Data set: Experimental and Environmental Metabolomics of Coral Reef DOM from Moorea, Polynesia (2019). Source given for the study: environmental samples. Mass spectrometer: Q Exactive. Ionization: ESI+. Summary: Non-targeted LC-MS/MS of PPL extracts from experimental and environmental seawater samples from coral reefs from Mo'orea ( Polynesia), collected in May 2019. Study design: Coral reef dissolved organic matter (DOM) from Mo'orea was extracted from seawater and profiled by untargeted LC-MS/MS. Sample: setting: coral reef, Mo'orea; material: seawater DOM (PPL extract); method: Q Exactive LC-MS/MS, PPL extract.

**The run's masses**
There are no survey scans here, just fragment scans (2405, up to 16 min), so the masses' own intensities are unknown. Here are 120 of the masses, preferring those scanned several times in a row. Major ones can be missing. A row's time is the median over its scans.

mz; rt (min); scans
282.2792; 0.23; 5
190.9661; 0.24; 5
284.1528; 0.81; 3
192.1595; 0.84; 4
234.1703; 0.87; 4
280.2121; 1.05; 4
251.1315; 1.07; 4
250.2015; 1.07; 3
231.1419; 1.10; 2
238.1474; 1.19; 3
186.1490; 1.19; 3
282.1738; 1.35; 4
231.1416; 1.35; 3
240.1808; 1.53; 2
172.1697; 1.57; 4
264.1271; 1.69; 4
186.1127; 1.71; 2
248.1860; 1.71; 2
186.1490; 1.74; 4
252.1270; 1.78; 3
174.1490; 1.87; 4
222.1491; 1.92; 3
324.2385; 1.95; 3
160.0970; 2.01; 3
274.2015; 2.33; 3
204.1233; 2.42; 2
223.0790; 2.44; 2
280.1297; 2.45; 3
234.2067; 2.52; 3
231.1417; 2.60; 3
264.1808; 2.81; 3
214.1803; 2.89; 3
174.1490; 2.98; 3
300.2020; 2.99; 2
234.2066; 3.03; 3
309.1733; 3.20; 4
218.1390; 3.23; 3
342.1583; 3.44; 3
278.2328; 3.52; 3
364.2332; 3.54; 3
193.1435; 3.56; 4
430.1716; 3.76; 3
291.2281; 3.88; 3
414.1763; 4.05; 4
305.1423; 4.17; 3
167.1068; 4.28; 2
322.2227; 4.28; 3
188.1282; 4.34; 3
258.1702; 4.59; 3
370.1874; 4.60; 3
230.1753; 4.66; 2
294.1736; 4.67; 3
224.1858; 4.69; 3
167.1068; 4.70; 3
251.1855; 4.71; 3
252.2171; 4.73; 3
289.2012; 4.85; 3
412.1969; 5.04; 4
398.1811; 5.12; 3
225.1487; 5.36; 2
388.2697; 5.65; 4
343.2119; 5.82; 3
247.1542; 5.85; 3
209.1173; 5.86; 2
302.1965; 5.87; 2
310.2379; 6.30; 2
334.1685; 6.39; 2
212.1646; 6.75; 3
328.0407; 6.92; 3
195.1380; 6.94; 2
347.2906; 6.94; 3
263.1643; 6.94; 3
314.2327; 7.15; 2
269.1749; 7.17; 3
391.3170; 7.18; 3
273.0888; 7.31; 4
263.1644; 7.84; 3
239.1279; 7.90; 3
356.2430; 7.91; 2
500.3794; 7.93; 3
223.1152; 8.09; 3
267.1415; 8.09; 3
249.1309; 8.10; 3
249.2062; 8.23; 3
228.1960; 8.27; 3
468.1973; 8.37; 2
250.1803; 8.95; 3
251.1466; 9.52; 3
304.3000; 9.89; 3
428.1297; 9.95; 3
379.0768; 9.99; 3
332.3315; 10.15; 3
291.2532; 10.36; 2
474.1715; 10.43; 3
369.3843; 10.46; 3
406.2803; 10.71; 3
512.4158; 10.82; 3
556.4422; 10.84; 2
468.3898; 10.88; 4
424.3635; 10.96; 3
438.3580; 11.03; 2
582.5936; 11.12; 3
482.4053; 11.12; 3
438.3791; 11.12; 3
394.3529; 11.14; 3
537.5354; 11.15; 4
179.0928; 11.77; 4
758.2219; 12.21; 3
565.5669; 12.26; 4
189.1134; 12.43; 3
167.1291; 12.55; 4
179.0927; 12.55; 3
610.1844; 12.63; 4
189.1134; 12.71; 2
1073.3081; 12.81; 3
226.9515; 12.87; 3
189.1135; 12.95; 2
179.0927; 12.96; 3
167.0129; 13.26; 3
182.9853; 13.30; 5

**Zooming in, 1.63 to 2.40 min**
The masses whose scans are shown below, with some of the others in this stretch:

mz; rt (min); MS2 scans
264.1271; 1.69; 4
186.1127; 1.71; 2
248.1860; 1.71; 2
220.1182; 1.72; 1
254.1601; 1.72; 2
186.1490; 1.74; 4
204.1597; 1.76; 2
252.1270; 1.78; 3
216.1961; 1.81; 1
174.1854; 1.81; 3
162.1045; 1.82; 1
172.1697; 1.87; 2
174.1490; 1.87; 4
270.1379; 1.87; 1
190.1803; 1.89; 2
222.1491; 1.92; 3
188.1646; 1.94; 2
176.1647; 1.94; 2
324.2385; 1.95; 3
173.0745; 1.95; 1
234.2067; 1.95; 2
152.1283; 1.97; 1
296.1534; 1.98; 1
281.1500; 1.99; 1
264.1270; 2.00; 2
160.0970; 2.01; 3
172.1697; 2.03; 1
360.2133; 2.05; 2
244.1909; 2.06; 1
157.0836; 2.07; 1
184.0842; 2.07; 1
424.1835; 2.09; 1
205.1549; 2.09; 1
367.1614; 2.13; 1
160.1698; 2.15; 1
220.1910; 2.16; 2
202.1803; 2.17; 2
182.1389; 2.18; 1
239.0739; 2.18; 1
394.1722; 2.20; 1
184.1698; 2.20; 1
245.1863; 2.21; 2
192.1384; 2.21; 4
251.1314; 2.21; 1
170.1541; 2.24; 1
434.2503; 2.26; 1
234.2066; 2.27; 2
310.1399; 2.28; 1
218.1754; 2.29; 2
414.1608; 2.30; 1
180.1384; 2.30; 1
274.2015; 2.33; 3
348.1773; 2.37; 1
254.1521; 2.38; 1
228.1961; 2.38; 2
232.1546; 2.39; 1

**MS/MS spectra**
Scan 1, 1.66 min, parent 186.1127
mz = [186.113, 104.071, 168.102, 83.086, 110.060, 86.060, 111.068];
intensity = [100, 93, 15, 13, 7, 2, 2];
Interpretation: Assigned ions: 168.102 C9H14NO2+, 104.071 C4H10NO2+. Composition C9H16NO3+; not identified further.

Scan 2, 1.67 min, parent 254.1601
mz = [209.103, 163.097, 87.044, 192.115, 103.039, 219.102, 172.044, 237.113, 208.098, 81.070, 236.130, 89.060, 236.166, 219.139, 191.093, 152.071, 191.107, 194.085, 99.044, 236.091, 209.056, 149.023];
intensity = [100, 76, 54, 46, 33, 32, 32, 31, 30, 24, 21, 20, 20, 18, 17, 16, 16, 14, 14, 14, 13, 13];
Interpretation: Losses from the precursor: C2H7N to 209.103, C3H9NO2 to 163.097. C10H24NO6+; most likely C10H20O6 as [M+NH4]+. No structure assigned. A better scan would help confirm this.

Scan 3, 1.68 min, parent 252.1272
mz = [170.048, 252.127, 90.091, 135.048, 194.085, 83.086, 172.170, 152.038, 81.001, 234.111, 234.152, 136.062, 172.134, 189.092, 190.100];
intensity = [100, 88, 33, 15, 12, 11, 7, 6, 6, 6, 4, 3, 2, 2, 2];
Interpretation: Low-mass fragments fit 172.170 C10H22NO+, 90.091 C4H12NO+, 83.086 C6H11+. Ranked ion formulas (unconfirmed): C10H22NO4S+ 0.55. If right, neutral C10H21NO4S, [M+H]+.

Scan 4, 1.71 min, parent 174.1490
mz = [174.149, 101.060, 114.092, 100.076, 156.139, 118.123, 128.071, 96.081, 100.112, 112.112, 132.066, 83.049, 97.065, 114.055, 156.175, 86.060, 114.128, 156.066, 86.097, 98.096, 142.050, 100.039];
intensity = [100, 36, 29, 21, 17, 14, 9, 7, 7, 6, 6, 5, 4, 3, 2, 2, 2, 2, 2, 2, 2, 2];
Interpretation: Composition C9H20NO2+; not identified further.

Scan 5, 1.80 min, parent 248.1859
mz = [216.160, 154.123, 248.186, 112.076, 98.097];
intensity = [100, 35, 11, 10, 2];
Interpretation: Fragment formulas: 216.160 C11H22NO3+, 154.123 C9H16NO+, 112.076 C6H10NO+. Ion formula probably C12H26NO4+.

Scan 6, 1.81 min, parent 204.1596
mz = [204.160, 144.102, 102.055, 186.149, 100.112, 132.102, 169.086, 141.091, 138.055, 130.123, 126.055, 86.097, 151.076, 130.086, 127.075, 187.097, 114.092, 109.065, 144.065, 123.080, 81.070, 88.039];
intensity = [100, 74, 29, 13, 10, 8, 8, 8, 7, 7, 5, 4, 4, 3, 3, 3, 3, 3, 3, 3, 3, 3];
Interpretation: Fragment formulas: 186.149 C10H20NO2+, 144.102 C7H14NO2+, 141.091 C8H13O2+, 132.102 C6H14NO2+, 102.055 C4H8NO2+, 100.112 C6H14N+. C10H22NO3+; most likely C10H21NO3 as [M+H]+. No structure assigned.

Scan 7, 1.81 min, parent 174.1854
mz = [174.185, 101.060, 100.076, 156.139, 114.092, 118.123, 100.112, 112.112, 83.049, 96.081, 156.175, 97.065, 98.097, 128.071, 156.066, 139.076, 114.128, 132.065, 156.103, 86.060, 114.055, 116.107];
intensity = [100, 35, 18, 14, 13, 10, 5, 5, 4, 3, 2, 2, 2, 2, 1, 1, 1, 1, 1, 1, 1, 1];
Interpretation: Losses from the precursor: C4H8 to 118.123. C10H24NO+; most likely C10H23NO as [M+H]+. No structure assigned.

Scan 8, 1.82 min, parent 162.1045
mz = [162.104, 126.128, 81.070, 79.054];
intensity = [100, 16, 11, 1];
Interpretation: C8H17ClN+; most likely C8H16ClN as [M+H]+. No structure assigned.
Candidates for C8H16ClN [M+H]+, with the chance of each:
  2-chloro-N-ethylcyclohexan-1-amine, CCNC1CCCCC1Cl, p=13%
  2-chloro-N,N-dimethylcyclohexan-1-amine, CN(C)C1CCCCC1Cl, p=3%
  other, p=84%

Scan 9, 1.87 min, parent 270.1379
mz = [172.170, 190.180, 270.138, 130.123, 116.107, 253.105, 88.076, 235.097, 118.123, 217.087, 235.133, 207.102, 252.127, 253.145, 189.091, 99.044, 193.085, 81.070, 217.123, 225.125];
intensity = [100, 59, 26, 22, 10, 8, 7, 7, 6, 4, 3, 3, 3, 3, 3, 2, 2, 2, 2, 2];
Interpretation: Losses from the precursor: SO3 to 190.180. Low-mass fragments fit 172.170 C10H22NO+, 130.123 C7H16NO+, 118.123 C6H16NO+, 116.107 C6H14NO+, 88.076 C4H10NO+.

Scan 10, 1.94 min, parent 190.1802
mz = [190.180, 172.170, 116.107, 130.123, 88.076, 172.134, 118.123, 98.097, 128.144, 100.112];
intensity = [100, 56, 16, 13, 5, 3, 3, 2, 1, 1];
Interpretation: Composition C10H24NO2+; not identified further.

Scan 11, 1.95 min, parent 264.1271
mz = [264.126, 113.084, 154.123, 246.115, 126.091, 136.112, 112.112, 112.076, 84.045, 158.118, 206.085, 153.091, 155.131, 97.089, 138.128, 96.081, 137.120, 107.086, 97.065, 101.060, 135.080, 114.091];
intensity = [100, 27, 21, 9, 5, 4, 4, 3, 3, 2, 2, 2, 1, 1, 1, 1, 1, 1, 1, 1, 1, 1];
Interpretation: Ion formula probably C11H22NO4S+. A better scan would help confirm this.

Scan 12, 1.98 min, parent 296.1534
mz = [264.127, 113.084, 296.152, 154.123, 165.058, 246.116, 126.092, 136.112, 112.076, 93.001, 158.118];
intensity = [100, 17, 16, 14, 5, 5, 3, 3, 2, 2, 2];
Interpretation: Losses from the precursor: CH4O to 264.127. Low-mass fragments fit 154.123 C9H16NO+. Ranked ion formulas (unconfirmed): C12H26NO5S+ 0.83. If right, neutral C12H25NO5S, [M+H]+.

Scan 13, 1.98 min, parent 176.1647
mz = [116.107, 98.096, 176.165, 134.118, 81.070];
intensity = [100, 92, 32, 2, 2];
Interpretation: C9H22NO2+; most likely C9H21NO2 as [M+H]+. No structure assigned.

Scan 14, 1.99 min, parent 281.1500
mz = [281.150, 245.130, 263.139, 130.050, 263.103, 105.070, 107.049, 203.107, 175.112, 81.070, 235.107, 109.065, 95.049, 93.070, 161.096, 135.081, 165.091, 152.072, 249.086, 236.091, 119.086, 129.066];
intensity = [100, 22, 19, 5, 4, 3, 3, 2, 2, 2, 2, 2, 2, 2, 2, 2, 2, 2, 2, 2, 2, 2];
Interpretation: Losses from the precursor: H2O to 263.139, 2 H2O to 245.130. Assigned product ions: 263.139 C14H19N2O3+, 245.130 C14H17N2O2+, 130.050 C5H8NO3+. Ion formula probably C14H21N2O4+.

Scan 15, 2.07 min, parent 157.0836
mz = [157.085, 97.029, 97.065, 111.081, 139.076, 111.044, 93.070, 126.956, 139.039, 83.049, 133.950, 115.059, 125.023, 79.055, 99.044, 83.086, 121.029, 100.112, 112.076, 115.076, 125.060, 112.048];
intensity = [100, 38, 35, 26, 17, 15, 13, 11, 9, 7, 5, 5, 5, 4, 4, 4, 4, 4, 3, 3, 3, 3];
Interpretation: Ion formula probably C6H14NaO3+. Another ion of the same compound would help confirm this.

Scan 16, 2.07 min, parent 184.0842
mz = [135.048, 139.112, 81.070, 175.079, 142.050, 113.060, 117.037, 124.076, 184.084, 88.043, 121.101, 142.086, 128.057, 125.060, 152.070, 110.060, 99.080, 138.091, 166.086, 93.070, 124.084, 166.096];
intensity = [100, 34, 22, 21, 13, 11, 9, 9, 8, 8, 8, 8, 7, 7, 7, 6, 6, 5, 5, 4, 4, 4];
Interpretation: Low-mass fragments fit 142.050 C6H8NO3+, 124.076 C7H10NO+, 121.101 C9H13+, 113.060 C6H9O2+, 81.070 C6H9+.

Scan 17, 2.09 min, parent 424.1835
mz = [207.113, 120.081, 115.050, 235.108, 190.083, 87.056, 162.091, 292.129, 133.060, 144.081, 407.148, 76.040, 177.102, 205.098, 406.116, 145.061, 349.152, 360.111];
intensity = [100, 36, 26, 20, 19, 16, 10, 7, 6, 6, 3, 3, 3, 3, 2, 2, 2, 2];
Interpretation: C18H26N5O7+; most likely C18H25N5O7 as [M+H]+. No structure assigned. Class: Polypeptides.
Candidates for C18H25N5O7 [M+H]+, with the chance of each:
  NC(CO)C(=O)NC(Cc1ccccc1)C(=O)NCC(=O)NCC(=O)NCC(=O)O (in silico), p=17%
  other, p=83%

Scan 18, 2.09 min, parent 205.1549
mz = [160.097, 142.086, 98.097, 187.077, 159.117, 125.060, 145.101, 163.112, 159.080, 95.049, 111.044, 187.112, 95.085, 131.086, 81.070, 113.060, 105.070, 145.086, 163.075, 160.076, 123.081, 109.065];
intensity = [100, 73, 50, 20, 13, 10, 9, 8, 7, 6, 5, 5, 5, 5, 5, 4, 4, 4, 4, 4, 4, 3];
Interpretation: Fragment formulas: 160.097 C7H14NO3+, 142.086 C7H12NO2+, 111.044 C6H7O2+, 98.097 C6H12N+, 95.085 C7H11+, 95.049 C6H7O+. Composition C9H21N2O3+; not identified further.

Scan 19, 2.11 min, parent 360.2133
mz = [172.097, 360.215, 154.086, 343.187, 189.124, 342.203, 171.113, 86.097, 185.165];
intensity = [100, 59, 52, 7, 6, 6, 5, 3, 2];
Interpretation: Assigned product ions: 343.187 C16H27N2O6+, 189.124 C8H17N2O3+, 172.097 C8H14NO3+, 154.086 C8H12NO2+. Ion formula probably C16H30N3O6+.

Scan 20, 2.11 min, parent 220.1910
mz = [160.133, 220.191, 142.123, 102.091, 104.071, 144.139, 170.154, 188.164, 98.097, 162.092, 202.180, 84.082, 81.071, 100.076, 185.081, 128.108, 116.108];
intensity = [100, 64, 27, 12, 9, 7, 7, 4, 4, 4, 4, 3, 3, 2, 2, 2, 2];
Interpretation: Composition C11H26NO3+; not identified further.

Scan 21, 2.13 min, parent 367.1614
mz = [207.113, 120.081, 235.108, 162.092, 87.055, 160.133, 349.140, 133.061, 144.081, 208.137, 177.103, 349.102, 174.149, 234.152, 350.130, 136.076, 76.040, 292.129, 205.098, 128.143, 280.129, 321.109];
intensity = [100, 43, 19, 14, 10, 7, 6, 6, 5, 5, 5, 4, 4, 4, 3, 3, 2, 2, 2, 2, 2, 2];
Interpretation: C16H23N4O6+; most likely C16H22N4O6 as [M+H]+. No structure assigned. Class: Polypeptides.

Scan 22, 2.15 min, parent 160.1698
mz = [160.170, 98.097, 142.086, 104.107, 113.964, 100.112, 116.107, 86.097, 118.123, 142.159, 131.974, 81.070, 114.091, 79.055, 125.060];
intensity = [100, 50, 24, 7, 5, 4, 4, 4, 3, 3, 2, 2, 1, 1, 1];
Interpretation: Assigned product ions: 116.107 C6H14NO+, 104.107 C5H14NO+, 100.112 C6H14N+, 98.097 C6H12N+. C9H22NO+; most likely C9H21NO as [M+H]+. No structure assigned. Class: Organonitrogen compounds.

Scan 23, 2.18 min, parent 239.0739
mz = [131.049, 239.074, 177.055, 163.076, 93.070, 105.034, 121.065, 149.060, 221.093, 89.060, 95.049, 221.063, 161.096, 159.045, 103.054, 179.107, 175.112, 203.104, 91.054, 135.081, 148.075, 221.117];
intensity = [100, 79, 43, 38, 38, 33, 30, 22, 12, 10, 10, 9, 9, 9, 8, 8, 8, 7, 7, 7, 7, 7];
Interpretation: Fragment formulas: 177.055 C10H9O3+, 163.076 C10H11O2+, 131.049 C9H7O+, 93.070 C7H9+. Composition C12H15O3S+; not identified further.

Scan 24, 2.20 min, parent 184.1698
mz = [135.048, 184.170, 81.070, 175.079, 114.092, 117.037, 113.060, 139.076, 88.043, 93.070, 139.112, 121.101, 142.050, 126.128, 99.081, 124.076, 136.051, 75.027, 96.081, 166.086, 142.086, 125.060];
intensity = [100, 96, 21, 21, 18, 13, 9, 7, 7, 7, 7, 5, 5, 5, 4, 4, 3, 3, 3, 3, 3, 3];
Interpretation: Composition C11H22NO+; not identified further.

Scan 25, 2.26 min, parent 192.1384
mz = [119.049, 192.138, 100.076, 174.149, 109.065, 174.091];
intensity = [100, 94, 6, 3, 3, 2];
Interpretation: Composition C12H18NO+; not identified further. Class: Benzene and substituted derivatives.

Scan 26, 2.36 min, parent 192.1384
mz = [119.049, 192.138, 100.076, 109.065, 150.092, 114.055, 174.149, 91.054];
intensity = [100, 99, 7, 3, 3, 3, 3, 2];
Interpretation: Composition C12H18NO+; not identified further.

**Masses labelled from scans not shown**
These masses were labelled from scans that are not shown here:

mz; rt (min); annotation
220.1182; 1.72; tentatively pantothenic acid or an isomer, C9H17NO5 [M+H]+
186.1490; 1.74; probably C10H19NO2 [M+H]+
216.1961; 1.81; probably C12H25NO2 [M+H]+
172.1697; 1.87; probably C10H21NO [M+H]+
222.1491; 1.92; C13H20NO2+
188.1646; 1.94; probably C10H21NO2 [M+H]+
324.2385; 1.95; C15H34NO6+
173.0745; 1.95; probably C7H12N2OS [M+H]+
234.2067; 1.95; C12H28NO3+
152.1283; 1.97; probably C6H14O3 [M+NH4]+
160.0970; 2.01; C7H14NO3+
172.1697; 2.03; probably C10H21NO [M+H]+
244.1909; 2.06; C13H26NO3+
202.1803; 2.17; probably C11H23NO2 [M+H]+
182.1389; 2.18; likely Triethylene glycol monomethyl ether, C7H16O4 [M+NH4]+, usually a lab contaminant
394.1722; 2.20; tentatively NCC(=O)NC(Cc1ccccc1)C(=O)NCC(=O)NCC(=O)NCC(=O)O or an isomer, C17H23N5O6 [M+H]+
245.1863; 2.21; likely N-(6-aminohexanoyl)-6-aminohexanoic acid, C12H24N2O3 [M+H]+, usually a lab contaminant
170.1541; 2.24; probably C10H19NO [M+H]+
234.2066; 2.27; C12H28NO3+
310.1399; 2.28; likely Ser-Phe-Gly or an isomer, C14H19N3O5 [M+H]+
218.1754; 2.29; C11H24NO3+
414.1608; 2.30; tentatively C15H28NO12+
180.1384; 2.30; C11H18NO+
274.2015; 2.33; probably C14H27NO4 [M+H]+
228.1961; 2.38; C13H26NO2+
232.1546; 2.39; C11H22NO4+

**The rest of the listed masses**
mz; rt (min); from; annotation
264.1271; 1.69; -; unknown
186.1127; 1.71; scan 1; C9H16NO3+
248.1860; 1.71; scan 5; tentatively C12H26NO4+
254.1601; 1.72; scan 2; probably C10H20O6 [M+NH4]+
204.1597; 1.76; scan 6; probably C10H21NO3 [M+H]+
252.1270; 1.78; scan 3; unknown
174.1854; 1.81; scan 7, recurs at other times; probably C10H23NO [M+H]+ (perhaps background, or a peak's tail)
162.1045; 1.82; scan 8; probably C8H16ClN [M+H]+
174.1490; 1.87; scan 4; C9H20NO2+
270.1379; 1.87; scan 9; unknown
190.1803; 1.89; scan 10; C10H24NO2+
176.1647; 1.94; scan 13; probably C9H21NO2 [M+H]+
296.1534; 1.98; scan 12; unknown
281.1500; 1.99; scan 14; tentatively C14H21N2O4+
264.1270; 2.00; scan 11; tentatively C11H22NO4S+
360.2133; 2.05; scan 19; tentatively C16H30N3O6+
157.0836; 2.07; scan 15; tentatively C6H14NaO3+
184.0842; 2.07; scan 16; unknown
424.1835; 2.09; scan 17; probably C18H25N5O7 [M+H]+
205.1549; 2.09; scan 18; C9H21N2O3+
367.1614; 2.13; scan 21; probably C16H22N4O6 [M+H]+
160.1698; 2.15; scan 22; probably C9H21NO [M+H]+
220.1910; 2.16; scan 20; C11H26NO3+
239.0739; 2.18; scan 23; C12H15O3S+
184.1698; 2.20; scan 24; probably C11H22NO+
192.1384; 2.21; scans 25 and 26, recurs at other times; C12H18NO+ (perhaps background, or a peak's tail)
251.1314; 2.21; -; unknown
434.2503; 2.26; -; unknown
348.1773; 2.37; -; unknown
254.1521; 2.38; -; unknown